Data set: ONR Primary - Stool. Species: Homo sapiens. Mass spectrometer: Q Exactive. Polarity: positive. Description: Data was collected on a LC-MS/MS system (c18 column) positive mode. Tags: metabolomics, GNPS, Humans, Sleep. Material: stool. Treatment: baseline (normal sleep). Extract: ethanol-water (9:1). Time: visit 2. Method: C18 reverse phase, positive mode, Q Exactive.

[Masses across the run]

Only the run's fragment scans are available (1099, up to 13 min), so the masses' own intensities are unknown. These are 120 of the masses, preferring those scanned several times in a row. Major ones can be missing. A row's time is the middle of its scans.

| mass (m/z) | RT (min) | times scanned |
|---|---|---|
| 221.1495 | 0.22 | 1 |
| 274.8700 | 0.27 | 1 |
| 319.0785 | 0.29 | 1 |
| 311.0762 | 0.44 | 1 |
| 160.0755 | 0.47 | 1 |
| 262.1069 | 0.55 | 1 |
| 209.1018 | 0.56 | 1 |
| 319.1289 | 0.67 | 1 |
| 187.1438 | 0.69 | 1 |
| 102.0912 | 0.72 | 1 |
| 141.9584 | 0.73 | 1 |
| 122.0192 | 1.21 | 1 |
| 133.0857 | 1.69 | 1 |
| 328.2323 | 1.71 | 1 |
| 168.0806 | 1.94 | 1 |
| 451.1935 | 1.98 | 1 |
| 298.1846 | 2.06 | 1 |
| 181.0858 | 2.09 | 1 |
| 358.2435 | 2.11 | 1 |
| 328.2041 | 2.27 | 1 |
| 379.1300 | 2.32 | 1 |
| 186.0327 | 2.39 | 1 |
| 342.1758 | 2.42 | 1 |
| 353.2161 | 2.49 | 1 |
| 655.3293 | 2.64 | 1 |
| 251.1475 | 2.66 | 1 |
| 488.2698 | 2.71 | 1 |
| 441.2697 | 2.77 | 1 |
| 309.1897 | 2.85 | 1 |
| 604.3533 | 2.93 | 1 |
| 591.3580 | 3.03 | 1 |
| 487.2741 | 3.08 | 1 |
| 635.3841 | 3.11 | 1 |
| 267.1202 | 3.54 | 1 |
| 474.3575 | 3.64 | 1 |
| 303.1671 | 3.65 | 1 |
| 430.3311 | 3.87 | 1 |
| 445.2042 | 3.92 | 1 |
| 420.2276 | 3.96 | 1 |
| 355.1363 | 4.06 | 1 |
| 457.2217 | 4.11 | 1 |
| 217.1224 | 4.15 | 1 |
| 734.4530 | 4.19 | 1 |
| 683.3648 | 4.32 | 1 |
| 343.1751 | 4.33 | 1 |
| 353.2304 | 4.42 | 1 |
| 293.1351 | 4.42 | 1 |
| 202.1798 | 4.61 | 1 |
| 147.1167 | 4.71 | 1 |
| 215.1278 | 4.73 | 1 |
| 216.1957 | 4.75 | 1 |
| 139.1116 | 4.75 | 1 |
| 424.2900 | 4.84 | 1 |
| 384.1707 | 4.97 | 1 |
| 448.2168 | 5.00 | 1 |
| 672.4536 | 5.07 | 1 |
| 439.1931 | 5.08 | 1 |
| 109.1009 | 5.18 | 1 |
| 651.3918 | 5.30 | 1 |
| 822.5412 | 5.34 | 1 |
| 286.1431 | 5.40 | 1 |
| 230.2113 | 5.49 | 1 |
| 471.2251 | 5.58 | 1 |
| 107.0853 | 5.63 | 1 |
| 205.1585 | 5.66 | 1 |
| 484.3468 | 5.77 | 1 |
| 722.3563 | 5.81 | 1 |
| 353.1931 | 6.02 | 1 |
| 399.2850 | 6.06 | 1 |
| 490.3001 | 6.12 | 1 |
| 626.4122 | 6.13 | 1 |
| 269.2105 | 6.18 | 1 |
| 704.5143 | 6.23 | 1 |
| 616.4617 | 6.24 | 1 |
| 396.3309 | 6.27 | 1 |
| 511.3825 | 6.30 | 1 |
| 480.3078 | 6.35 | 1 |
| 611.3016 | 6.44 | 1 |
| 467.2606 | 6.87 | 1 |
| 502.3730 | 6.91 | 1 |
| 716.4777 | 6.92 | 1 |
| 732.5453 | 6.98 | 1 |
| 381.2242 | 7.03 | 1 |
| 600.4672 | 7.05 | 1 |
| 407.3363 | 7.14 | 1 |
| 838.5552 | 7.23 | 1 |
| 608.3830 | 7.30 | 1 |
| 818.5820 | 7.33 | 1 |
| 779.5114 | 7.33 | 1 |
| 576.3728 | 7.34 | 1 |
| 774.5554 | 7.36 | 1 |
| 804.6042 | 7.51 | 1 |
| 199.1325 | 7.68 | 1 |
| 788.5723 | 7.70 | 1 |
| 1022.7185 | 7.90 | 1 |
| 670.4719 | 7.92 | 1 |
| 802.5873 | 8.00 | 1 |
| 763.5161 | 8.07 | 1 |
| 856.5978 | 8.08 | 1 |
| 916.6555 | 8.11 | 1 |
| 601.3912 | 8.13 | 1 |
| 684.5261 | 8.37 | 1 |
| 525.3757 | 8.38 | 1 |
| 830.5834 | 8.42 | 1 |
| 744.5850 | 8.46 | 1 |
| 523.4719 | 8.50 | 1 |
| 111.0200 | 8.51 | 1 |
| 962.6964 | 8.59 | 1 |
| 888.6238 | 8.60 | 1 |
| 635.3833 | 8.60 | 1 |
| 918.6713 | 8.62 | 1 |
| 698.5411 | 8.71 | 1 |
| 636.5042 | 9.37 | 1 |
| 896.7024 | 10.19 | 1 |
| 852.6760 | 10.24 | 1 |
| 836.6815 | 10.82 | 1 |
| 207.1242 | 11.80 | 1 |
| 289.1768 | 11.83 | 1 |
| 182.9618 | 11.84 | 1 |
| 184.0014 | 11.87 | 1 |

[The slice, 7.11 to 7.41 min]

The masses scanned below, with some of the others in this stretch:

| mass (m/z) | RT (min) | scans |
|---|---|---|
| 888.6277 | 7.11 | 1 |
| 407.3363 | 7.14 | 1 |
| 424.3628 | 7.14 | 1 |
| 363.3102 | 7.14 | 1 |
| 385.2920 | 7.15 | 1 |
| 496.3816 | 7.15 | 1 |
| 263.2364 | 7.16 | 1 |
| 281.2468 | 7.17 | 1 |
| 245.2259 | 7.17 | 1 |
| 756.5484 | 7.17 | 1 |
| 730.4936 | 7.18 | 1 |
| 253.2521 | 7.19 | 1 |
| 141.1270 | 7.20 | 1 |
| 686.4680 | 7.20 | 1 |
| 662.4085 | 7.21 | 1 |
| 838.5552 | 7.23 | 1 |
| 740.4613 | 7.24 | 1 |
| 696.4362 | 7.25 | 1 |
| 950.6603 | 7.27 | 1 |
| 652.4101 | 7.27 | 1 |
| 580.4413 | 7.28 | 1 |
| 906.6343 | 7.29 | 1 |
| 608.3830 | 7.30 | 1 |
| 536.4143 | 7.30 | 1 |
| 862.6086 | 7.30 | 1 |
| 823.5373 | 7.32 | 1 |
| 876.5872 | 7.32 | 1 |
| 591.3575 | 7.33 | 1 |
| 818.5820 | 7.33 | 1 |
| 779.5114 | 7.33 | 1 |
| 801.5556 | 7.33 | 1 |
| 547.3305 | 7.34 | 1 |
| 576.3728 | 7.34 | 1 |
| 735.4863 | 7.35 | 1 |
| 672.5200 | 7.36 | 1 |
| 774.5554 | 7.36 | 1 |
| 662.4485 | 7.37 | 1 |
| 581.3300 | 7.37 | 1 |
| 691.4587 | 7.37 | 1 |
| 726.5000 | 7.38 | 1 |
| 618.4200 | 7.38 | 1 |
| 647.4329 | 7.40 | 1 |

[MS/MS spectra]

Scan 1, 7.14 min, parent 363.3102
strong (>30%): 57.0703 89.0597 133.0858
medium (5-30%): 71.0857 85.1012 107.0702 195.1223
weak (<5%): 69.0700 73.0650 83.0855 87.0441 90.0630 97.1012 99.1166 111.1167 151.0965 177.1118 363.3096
Neutral formula C20H42O5 ([M+H]+); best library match 3,6,9,12-Tetraoxatetracosan-1-ol, SMILES CCCCCCCCCCCCOCCOCCOCCOCCO. Branching and double-bond position are not determined by this spectrum.
Annotated peaks: 363.3096 C20H43O5+ precursor | 195.1223 C8H19O5+ | 151.0965 C6H15O4+ | 111.1167 C8H15+ | 107.0702 C4H11O3+ | 99.1166 C7H15+ | 97.1012 C7H13+ | 87.0441 C4H7O2+ | 85.1012 C6H13+ | 83.0855 C6H11+ | 73.0650 C4H9O+ | 71.0857 C5H11+ | 69.0700 C5H9+ | 57.0703 C4H9+

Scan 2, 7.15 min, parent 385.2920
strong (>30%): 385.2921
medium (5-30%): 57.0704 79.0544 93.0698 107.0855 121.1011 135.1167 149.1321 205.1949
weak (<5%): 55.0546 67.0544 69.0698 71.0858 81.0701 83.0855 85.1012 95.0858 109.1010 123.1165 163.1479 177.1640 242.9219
Elutes with scan 1, and the two masses fit one molecule, C20H42O5, as [M+H]+ there and [M+Na]+ here. [M+Na]+ of C20H42O5; probably 3,6,9,12-Tetraoxatetracosan-1-ol, CCCCCCCCCCCCOCCOCCOCCOCCO or a near isomer. This ion alone may not settle the call. (p = 0.84).
Annotated peaks: 385.2921 C20H42NaO5+ precursor | 205.1949 C15H25+ | 177.1640 C13H21+ | 163.1479 C12H19+ | 149.1321 C11H17+ | 135.1167 C10H15+ | 123.1165 C9H15+ | 121.1011 C9H13+ | 109.1010 C8H13+ | 107.0855 C8H11+ | 95.0858 C7H11+ | 93.0698 C7H9+ | 85.1012 C6H13+ | 83.0855 C6H11+ | 81.0701 C6H9+ | 79.0544 C6H7+ | 71.0858 C5H11+ | 69.0698 C5H9+ | 67.0544 C5H7+ | 57.0704 C4H9+ | 55.0546 C4H7+

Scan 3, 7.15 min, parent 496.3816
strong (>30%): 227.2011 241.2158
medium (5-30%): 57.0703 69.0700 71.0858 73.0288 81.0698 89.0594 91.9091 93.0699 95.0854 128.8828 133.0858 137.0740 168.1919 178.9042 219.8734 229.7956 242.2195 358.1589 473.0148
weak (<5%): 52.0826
Best ion formula, uncertain: C25H54NO8+. A better scan would help confirm this. (p = 0.67).
Chance of each structure for C25H50O8 [M+NH4]+: CCCCCCCCCCCCCOCCOCCOCCOCCOCCOCC(=O)O 0.07 | CCCCCCCCCCCCCOC(=O)COCCOCCOCCOCCOCCO (in silico) 0.04 | something else 0.89
Annotated peaks: 241.2158 C15H29O2+ | 227.2011 C14H27O2+ | 95.0854 C7H11+ | 93.0699 C7H9+ | 89.0594 C4H9O2+ | 81.0698 C6H9+ | 73.0288 C3H5O2+ | 71.0858 C5H11+ | 69.0700 C5H9+ | 57.0703 C4H9+

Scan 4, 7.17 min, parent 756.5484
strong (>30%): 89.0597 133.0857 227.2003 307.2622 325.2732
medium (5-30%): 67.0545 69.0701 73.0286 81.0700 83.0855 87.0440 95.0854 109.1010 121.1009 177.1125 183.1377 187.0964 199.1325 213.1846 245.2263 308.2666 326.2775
Best ion formula, uncertain: C38H78NO13+. (p = 0.53).
Chance of each structure for C38H74O13 [M+NH4]+: CCCCCCC(O)CC=CCCCCCCCC(=O)OCCOCCOCCOCCOCCOCCOCCOCCOCCOCCO (in silico) 0.11 | something else 0.89
Annotated peaks: 325.2732 C20H37O3+ | 307.2622 C20H35O2+ | 245.2263 C18H29+ | 227.2003 C14H27O2+ | 213.1846 C13H25O2+ | 199.1325 C11H19O3+ | 187.0964 C9H15O4+ | 183.1377 C11H19O2+ | 177.1125 C8H17O4+ | 121.1009 C9H13+ | 109.1010 C8H13+ | 95.0854 C7H11+ | 89.0597 C4H9O2+ | 87.0440 C4H7O2+ | 83.0855 C6H11+ | 81.0700 C6H9+ | 73.0286 C3H5O2+ | 69.0701 C5H9+ | 67.0545 C5H7+

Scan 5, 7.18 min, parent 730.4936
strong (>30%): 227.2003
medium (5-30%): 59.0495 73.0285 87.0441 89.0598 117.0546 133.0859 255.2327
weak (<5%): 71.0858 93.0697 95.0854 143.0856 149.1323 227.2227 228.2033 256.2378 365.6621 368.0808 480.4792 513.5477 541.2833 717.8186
[M+NH4]+ of C35H68O14; a weak lead is CCCCCCCCCCCC(=O)OCCOCCOCCOCCOCCOCCOCCOCCOCCOCCOCCC(=O)O or something close to it. (p = 0.51).
Chance of each structure for C35H68O14 [M+NH4]+: CCCCCCCCCCCC(=O)OCCOCCOCCOCCOCCOCCOCCOCCOCCOCCOCCC(=O)O 0.35 | CCCCCCCCCCCC(=O)OCCOCCOCCOCCOCCOCCOCCOCCOCCOCCOCC(=O)OC 0.18 | something else 0.47
Annotated peaks: 255.2327 C16H31O2+ | 227.2003 C14H27O2+ | 117.0546 C5H9O3+ | 89.0598 C4H9O2+ | 87.0441 C4H7O2+ | 73.0285 C3H5O2+ | 71.0858 C5H11+ | 59.0495 C3H7O+

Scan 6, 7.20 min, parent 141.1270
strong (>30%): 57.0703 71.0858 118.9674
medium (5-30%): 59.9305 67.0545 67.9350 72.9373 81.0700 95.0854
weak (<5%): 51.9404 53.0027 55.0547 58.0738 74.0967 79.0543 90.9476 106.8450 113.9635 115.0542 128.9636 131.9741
Ion formula C9H17O+; adduct and structure open. (p = 1.00).
Annotated peaks: 95.0854 C7H11+ | 81.0700 C6H9+ | 71.0858 C5H11+ | 67.0545 C5H7+ | 57.0703 C4H9+

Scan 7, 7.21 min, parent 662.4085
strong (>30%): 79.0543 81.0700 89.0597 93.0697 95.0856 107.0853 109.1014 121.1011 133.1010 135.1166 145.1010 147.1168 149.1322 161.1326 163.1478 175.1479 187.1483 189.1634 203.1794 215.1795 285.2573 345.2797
Candidate ion formulas, none certain: C33H60NO12+, score 0.28. Fragments with one fitting formula: 163.1478 C12H19+, 161.1326 C12H17+, 149.1322 C11H17+, 147.1168 C11H15+, 145.1010 C11H13+, 135.1166 C10H15+, 121.1011 C9H13+, 109.1014 C8H13+, 107.0853 C8H11+, 95.0856 C7H11+, 93.0697 C7H9+, 89.0597 C4H9O2+, 81.0700 C6H9+, 79.0543 C6H7+. Possible markers: 89.0597 (polyethylene glycol unit).

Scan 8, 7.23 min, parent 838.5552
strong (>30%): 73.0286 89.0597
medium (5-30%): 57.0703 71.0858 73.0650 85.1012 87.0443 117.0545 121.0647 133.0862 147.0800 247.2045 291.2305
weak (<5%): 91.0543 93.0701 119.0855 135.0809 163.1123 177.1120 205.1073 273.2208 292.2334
Best ion formula, uncertain: C42H80NO15+. (p = 0.56).
Annotated peaks: 247.2045 C17H27O+ | 205.1073 C9H17O5+ | 177.1120 C8H17O4+ | 147.0800 C10H11O+ | 121.0647 C8H9O+ | 119.0855 C9H11+ | 117.0545 C5H9O3+ | 91.0543 C7H7+ | 89.0597 C4H9O2+ | 87.0443 C4H7O2+ | 85.1012 C6H13+ | 73.0650 C4H9O+ | 73.0286 C3H5O2+ | 71.0858 C5H11+ | 57.0703 C4H9+

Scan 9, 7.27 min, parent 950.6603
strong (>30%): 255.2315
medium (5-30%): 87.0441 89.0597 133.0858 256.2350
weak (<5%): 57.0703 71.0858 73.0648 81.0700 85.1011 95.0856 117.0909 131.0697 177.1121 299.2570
[M+NH4]+ of C46H92O18; probably CCCCCCCCCCCCCC(=O)OCCOCCOCCOCCOCCOCCOCCOCCOCCOCCOCCOCCOCCOCCOCCOCCO or a near isomer. (p = 0.75).
Annotated peaks: 255.2315 C16H31O2+ | 89.0597 C4H9O2+ | 87.0441 C4H7O2+

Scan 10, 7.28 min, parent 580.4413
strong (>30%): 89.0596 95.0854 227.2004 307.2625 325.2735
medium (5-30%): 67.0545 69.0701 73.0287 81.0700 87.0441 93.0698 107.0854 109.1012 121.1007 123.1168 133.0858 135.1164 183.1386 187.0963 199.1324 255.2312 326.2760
Likely formula C30H58O9 ([M+NH4]+, ion C30H62NO9+). (p = 0.92).
Chance of each structure for C30H58O9 [M+NH4]+: CCCCCCC(O)CC=CCCCCCCCC(=O)OCCOCCOCCOCCOCCOCCO (in silico) 0.09 | CCCCCCCCC1OC1CCCCCCCC(=O)OCCOCCOCCOCCOCCOCCO (in silico) 0.03 | something else 0.88
Annotated peaks: 307.2625 C20H35O2+ | 255.2312 C16H31O2+ | 227.2004 C14H27O2+ | 199.1324 C11H19O3+ | 187.0963 C9H15O4+ | 183.1386 C11H19O2+ | 135.1164 C10H15+ | 123.1168 C9H15+ | 121.1007 C9H13+ | 109.1012 C8H13+ | 107.0854 C8H11+ | 95.0854 C7H11+ | 93.0698 C7H9+ | 89.0596 C4H9O2+ | 87.0441 C4H7O2+ | 81.0700 C6H9+ | 73.0287 C3H5O2+ | 69.0701 C5H9+ | 67.0545 C5H7+

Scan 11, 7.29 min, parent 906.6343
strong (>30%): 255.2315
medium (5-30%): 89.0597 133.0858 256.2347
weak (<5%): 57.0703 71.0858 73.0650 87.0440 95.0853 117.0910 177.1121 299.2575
[M+NH4]+ of C44H88O17; probably CCCCCCCCCCCCCC(=O)OCCOCCOCCOCCOCCOCCOCCOCCOCCOCCOCCOCCOCCOCCOCCO or a near isomer. (p = 0.77).
Annotated peaks: 255.2315 C16H31O2+ | 89.0597 C4H9O2+ | 87.0440 C4H7O2+

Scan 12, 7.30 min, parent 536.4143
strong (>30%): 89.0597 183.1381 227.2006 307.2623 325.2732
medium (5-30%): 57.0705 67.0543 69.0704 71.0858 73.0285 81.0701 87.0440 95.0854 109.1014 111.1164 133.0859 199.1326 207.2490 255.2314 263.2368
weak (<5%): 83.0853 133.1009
Best ion formula, uncertain: C28H58NO8+. (p = 0.67).
Annotated peaks: 263.2368 C18H31O+ | 255.2314 C16H31O2+ | 227.2006 C14H27O2+ | 199.1326 C11H19O3+ | 183.1381 C11H19O2+ | 111.1164 C8H15+ | 109.1014 C8H13+ | 95.0854 C7H11+ | 87.0440 C4H7O2+ | 83.0853 C6H11+ | 81.0701 C6H9+ | 73.0285 C3H5O2+ | 71.0858 C5H11+ | 69.0704 C5H9+ | 67.0543 C5H7+ | 57.0705 C4H9+

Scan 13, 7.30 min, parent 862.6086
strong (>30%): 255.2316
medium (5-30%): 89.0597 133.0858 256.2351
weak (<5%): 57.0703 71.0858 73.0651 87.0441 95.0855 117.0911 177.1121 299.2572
[M+NH4]+ of C42H84O16; probably CCCCCCCCCCCCCC(=O)OCCOCCOCCOCCOCCOCCOCCOCCOCCOCCOCCOCCOCCOCCO or a near isomer. (p = 0.77). Likely class: Fatty Acyls.
Annotated peaks: 255.2316 C16H31O2+ | 89.0597 C4H9O2+

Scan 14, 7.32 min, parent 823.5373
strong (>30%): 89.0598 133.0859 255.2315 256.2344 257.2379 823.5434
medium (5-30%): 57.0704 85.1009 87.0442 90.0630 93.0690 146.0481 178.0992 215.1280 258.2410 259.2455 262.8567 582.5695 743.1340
Ion formula C40H80NaO15+; adduct and structure open. This ion alone may not settle the call. (p = 0.92).
Annotated peaks: 823.5434 C40H80NaO15+ precursor | 255.2315 C16H31O2+ | 215.1280 C11H19O4+ | 93.0690 C7H9+ | 89.0598 C4H9O2+ | 87.0442 C4H7O2+ | 85.1009 C6H13+ | 57.0704 C4H9+

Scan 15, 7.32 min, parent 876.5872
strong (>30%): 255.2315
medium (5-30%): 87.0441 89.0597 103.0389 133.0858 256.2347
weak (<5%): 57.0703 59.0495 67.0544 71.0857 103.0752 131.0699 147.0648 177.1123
Fragments with one fitting formula: 103.0389 C4H7O3+, 89.0597 C4H9O2+, 87.0441 C4H7O2+.

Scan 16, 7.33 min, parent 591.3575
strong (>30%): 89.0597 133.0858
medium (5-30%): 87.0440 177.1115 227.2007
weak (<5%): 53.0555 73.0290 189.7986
[M+H]+ of C26H54O14; probably HO-PEG13-OH, OCCOCCOCCOCCOCCOCCOCCOCCOCCOCCOCCOCCOCCO or a near isomer. (p = 0.83). Likely class: Organooxygen compounds.
Chance of each structure for C26H54O14 [M+H]+: HO-PEG13-OH, OCCOCCOCCOCCOCCOCCOCCOCCOCCOCCOCCOCCOCCO 0.48 | something else 0.52
Annotated peaks: 227.2007 C14H27O2+ | 177.1115 C8H17O4+ | 89.0597 C4H9O2+ | 87.0440 C4H7O2+

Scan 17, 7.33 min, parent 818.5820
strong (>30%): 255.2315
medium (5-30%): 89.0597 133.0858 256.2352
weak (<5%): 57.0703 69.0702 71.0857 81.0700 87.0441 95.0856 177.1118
[M+NH4]+ of C40H80O15; probably CCCCCCCCCCCCCC(=O)OCCOCCOCCOCCOCCOCCOCCOCCOCCOCCOCCOCCOCCO or a near isomer. (p = 0.77).
Annotated peaks: 255.2315 C16H31O2+ | 89.0597 C4H9O2+

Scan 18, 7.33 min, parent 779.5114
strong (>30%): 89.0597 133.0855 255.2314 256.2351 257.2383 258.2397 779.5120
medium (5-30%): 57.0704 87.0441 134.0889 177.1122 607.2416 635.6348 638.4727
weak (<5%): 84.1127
Ion formula C38H76NaO14+; adduct and structure open. This ion alone may not settle the call.

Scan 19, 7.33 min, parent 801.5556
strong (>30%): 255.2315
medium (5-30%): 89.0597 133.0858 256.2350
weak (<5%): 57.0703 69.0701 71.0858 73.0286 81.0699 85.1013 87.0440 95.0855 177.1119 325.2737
Appears at about the same time as scan 17, and the two masses fit one molecule, C40H80O15, as [M+NH4]+ there and [M+H]+ here. [M+H]+ of C40H80O15; probably CCCCCCCCCCCCCC(=O)OCCOCCOCCOCCOCCOCCOCCOCCOCCOCCOCCOCCOCCO or a near isomer. (p = 0.75).
Annotated peaks: 255.2315 C16H31O2+ | 89.0597 C4H9O2+ | 87.0440 C4H7O2+

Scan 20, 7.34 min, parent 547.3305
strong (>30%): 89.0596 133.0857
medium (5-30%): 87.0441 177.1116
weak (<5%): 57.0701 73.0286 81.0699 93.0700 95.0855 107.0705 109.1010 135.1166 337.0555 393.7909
[M+H]+ of C24H50O13; probably dodecaethylene glycol, OCCOCCOCCOCCOCCOCCOCCOCCOCCOCCOCCOCCO or a near isomer. (p = 0.81).
Chance of each structure for C24H50O13 [M+H]+: dodecaethylene glycol, OCCOCCOCCOCCOCCOCCOCCOCCOCCOCCOCCOCCO 0.41 | something else 0.59
Annotated peaks: 177.1116 C8H17O4+ | 89.0596 C4H9O2+ | 87.0441 C4H7O2+ | 73.0286 C3H5O2+

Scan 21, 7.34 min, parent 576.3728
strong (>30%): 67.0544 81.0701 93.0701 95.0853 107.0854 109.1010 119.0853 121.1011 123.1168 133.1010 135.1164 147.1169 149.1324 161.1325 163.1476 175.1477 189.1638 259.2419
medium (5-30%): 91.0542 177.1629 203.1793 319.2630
Likely formula C29H50O10 ([M+NH4]+, ion C29H54NO10+). (p = 0.77).
Annotated peaks: 319.2630 C21H35O2+ | 259.2419 C19H31+ | 203.1793 C15H23+ | 189.1638 C14H21+ | 177.1629 C13H21+ | 175.1477 C13H19+ | 163.1476 C12H19+ | 161.1325 C12H17+ | 149.1324 C11H17+ | 147.1169 C11H15+ | 135.1164 C10H15+ | 123.1168 C9H15+ | 121.1011 C9H13+ | 119.0853 C9H11+ | 109.1010 C8H13+ | 107.0854 C8H11+ | 95.0853 C7H11+ | 93.0701 C7H9+ | 91.0542 C7H7+ | 81.0701 C6H9+ | 67.0544 C5H7+

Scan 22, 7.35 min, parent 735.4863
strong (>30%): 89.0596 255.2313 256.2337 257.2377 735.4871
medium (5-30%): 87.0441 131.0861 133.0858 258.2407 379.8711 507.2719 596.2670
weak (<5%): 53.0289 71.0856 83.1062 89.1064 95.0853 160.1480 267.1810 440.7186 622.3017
[M+Na]+ of C36H72O13; a weak lead is CCCCCCCCCCCCCC(=O)OCCOCCOCCOCCOCCOCCOCCOCCOCCOCCOCCO or something close to it. (p = 0.66). Likely class: Fatty Acyls. This ion alone may not settle the call.
Annotated peaks: 735.4871 C36H72NaO13+ precursor | 267.1810 C12H27O6+ | 255.2313 C16H31O2+ | 131.0861 C10H11+ | 95.0853 C7H11+ | 89.0596 C4H9O2+ | 87.0441 C4H7O2+ | 71.0856 C5H11+

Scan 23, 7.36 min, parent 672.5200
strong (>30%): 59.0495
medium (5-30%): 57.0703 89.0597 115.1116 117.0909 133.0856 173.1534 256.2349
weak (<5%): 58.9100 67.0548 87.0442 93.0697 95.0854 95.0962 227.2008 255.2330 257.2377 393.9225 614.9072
Candidate ion formulas, none certain: C41H70NO6+, score 0.60. Assuming C41H70NO6+: fragments: 173.1534 C10H21O2+, 117.0909 C6H13O2+, 115.1116 C7H15O+, 59.0495 C3H7O+, 57.0703 C4H9+.

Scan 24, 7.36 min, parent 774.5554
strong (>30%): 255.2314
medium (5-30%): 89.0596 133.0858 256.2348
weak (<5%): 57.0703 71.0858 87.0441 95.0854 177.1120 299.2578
[M+NH4]+ of C38H76O14; probably CCCCCCCCCCCCCC(=O)OCCOCCOCCOCCOCCOCCOCCOCCOCCOCCOCCOCCO or a near isomer. (p = 0.71).
Annotated peaks: 255.2314 C16H31O2+ | 89.0596 C4H9O2+

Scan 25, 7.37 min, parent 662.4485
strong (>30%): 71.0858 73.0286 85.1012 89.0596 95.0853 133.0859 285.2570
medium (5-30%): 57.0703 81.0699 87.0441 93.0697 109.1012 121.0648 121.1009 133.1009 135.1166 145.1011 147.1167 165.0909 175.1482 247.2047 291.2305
Likely formula C34H60O11 ([M+NH4]+, ion C34H64NO11+). (p = 0.79).
Annotated peaks: 285.2570 C21H33+ | 247.2047 C17H27O+ | 175.1482 C13H19+ | 165.0909 C10H13O2+ | 147.1167 C11H15+ | 145.1011 C11H13+ | 135.1166 C10H15+ | 121.1009 C9H13+ | 121.0648 C8H9O+ | 109.1012 C8H13+ | 95.0853 C7H11+ | 93.0697 C7H9+ | 89.0596 C4H9O2+ | 87.0441 C4H7O2+ | 85.1012 C6H13+ | 81.0699 C6H9+ | 73.0286 C3H5O2+ | 71.0858 C5H11+ | 57.0703 C4H9+

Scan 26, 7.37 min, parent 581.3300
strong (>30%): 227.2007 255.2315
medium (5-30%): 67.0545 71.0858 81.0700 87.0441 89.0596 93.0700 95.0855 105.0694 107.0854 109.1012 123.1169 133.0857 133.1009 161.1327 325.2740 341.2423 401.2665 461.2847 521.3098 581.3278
Comes out with scan 21, and together they fit one molecule, C29H50O10, as [M+NH4]+ there and [M+Na]+ here. That would make the ion C29H50NaO10+.
Annotated peaks: 581.3278 C29H50NaO10+ precursor | 401.2665 C23H38NaO4+ | 325.2740 C20H37O3+ | 255.2315 C16H31O2+ | 227.2007 C14H27O2+ | 161.1327 C12H17+ | 123.1169 C9H15+ | 109.1012 C8H13+ | 107.0854 C8H11+ | 105.0694 C8H9+ | 95.0855 C7H11+ | 93.0700 C7H9+ | 89.0596 C4H9O2+ | 87.0441 C4H7O2+ | 81.0700 C6H9+ | 71.0858 C5H11+ | 67.0545 C5H7+

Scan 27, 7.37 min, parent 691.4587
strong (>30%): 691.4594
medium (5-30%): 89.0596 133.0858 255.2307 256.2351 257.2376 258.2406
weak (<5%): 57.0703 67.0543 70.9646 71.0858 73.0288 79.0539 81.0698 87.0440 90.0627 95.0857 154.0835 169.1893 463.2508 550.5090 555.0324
Ion formula C34H68NaO12+; adduct and structure open. This ion alone may not settle the call.

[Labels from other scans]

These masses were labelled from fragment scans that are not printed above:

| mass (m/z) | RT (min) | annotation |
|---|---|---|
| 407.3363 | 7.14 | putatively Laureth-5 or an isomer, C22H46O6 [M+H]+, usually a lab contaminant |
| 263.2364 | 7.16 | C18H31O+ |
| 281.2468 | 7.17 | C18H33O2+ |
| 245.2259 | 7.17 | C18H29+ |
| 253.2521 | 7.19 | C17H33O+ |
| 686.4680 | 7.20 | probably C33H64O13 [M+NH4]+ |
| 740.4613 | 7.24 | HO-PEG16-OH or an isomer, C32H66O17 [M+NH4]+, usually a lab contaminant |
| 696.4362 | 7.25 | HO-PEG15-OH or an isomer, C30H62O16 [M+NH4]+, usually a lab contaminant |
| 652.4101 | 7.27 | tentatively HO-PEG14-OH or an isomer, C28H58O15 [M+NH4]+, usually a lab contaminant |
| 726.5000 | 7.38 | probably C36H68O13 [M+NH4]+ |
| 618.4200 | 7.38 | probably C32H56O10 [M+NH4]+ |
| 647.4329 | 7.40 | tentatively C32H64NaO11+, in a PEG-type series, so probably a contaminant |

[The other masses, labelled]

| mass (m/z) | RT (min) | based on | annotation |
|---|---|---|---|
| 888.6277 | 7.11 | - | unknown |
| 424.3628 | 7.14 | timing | probably [M+NH4]+ of the molecule that gives 407.3363 (putatively Laureth-5 or an isomer), usually a lab contaminant |
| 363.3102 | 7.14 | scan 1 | putatively 3,6,9,12-Tetraoxatetracosan-1-ol or an isomer, C20H42O5 [M+H]+, usually a lab contaminant |
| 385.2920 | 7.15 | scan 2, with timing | probably [M+Na]+ of the molecule that gives 363.3102 (putatively 3,6,9,12-Tetraoxatetracosan-1-ol or an isomer), usually a lab contaminant |
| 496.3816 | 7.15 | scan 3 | tentatively C25H54NO8+ |
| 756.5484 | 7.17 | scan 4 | tentatively C38H78NO13+ |
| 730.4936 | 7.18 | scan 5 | tentatively CCCCCCCCCCCC(=O)OCCOCCOCCOCCOCCOCCOCCOCCOCCOCCOCCC(=O)O or an isomer, C35H68O14 [M+NH4]+, usually a lab contaminant |
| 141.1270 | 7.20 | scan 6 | C9H17O+ |
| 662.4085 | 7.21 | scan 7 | unknown |
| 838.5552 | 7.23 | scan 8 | tentatively C42H80NO15+ |
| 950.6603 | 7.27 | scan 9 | likely CCCCCCCCCCCCCC(=O)OCCOCCOCCOCCOCCOCCOCCOCCOCCOCCOCCOCCOCCOCCOCCOCCO or an isomer, C46H92O18 [M+NH4]+, usually a lab contaminant |
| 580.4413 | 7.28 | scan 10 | probably C30H58O9 [M+NH4]+ |
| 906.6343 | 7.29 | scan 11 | likely CCCCCCCCCCCCCC(=O)OCCOCCOCCOCCOCCOCCOCCOCCOCCOCCOCCOCCOCCOCCOCCO or an isomer, C44H88O17 [M+NH4]+, usually a lab contaminant |
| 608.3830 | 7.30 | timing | probably [M+NH4]+ of the molecule that gives 591.3575 (likely HO-PEG13-OH or an isomer), usually a lab contaminant |
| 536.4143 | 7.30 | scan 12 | tentatively C28H58NO8+ |
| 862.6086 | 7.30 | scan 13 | likely CCCCCCCCCCCCCC(=O)OCCOCCOCCOCCOCCOCCOCCOCCOCCOCCOCCOCCOCCOCCO or an isomer, C42H84O16 [M+NH4]+, usually a lab contaminant |
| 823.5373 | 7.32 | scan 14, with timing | probably [M+Na]+ of the molecule that gives 801.5556 (C40H80O15), usually a lab contaminant |
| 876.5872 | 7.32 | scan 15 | unknown |
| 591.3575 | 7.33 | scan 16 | likely HO-PEG13-OH or an isomer, C26H54O14 [M+H]+, usually a lab contaminant |
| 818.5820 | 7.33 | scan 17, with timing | probably [M+NH4]+ of the molecule that gives 801.5556 (C40H80O15), usually a lab contaminant |
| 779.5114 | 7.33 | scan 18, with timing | probably [M+Na]+ of the molecule that gives 774.5554 (C38H76O14), usually a lab contaminant |
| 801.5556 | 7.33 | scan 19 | likely CCCCCCCCCCCCCC(=O)OCCOCCOCCOCCOCCOCCOCCOCCOCCOCCOCCOCCOCCO or an isomer, C40H80O15 [M+H]+, usually a lab contaminant |
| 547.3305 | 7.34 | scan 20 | likely dodecaethylene glycol or an isomer, C24H50O13 [M+H]+, usually a lab contaminant |
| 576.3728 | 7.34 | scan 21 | probably C29H50O10 [M+NH4]+ |
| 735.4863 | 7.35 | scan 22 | tentatively CCCCCCCCCCCCCC(=O)OCCOCCOCCOCCOCCOCCOCCOCCOCCOCCOCCO or an isomer, C36H72O13 [M+Na]+, usually a lab contaminant |
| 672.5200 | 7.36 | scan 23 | unknown |
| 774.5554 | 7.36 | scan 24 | likely CCCCCCCCCCCCCC(=O)OCCOCCOCCOCCOCCOCCOCCOCCOCCOCCOCCOCCO or an isomer, C38H76O14 [M+NH4]+, usually a lab contaminant |
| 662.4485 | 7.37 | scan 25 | probably C34H60O11 [M+NH4]+ |
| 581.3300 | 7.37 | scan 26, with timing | probably [M+Na]+ of the molecule that gives 576.3728 (C29H50O10) |
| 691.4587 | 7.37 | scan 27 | probably C34H68NaO12+, in a PEG-type series, so probably a contaminant |

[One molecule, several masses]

- At 7.14 min, 2 masses probably come from one molecule, putatively Laureth-5 or an isomer (C22H46O6), usually a lab contaminant: 407.3363 [M+H]+ and 424.3628 [M+NH4]+.
- At 7.14 min, 2 masses probably come from one molecule, putatively 3,6,9,12-Tetraoxatetracosan-1-ol or an isomer (C20H42O5), usually a lab contaminant: 363.3102 [M+H]+ and 385.2920 [M+Na]+.
- At 7.33 min, 2 masses probably come from one molecule, likely HO-PEG13-OH or an isomer (C26H54O14), usually a lab contaminant: 591.3575 [M+H]+ and 608.3830 [M+NH4]+.
- At 7.33 min, 3 masses probably come from one molecule, likely CCCCCCCCCCCCCC(=O)OCCOCCOCCOCCOCCOCCOCCOCCOCCOCCOCCOCCOCCO or an isomer (C40H80O15), usually a lab contaminant: 801.5556 [M+H]+, 823.5373 [M+Na]+ and 818.5820 [M+NH4]+.
- At 7.34 min, 2 masses probably come from one molecule, C29H50O10: 576.3728 [M+NH4]+ and 581.3300 [M+Na]+.
- At 7.36 min, 2 masses probably come from one molecule, likely CCCCCCCCCCCCCC(=O)OCCOCCOCCOCCOCCOCCOCCOCCOCCOCCOCCOCCO or an isomer (C38H76O14), usually a lab contaminant: 774.5554 [M+NH4]+ and 779.5114 [M+Na]+.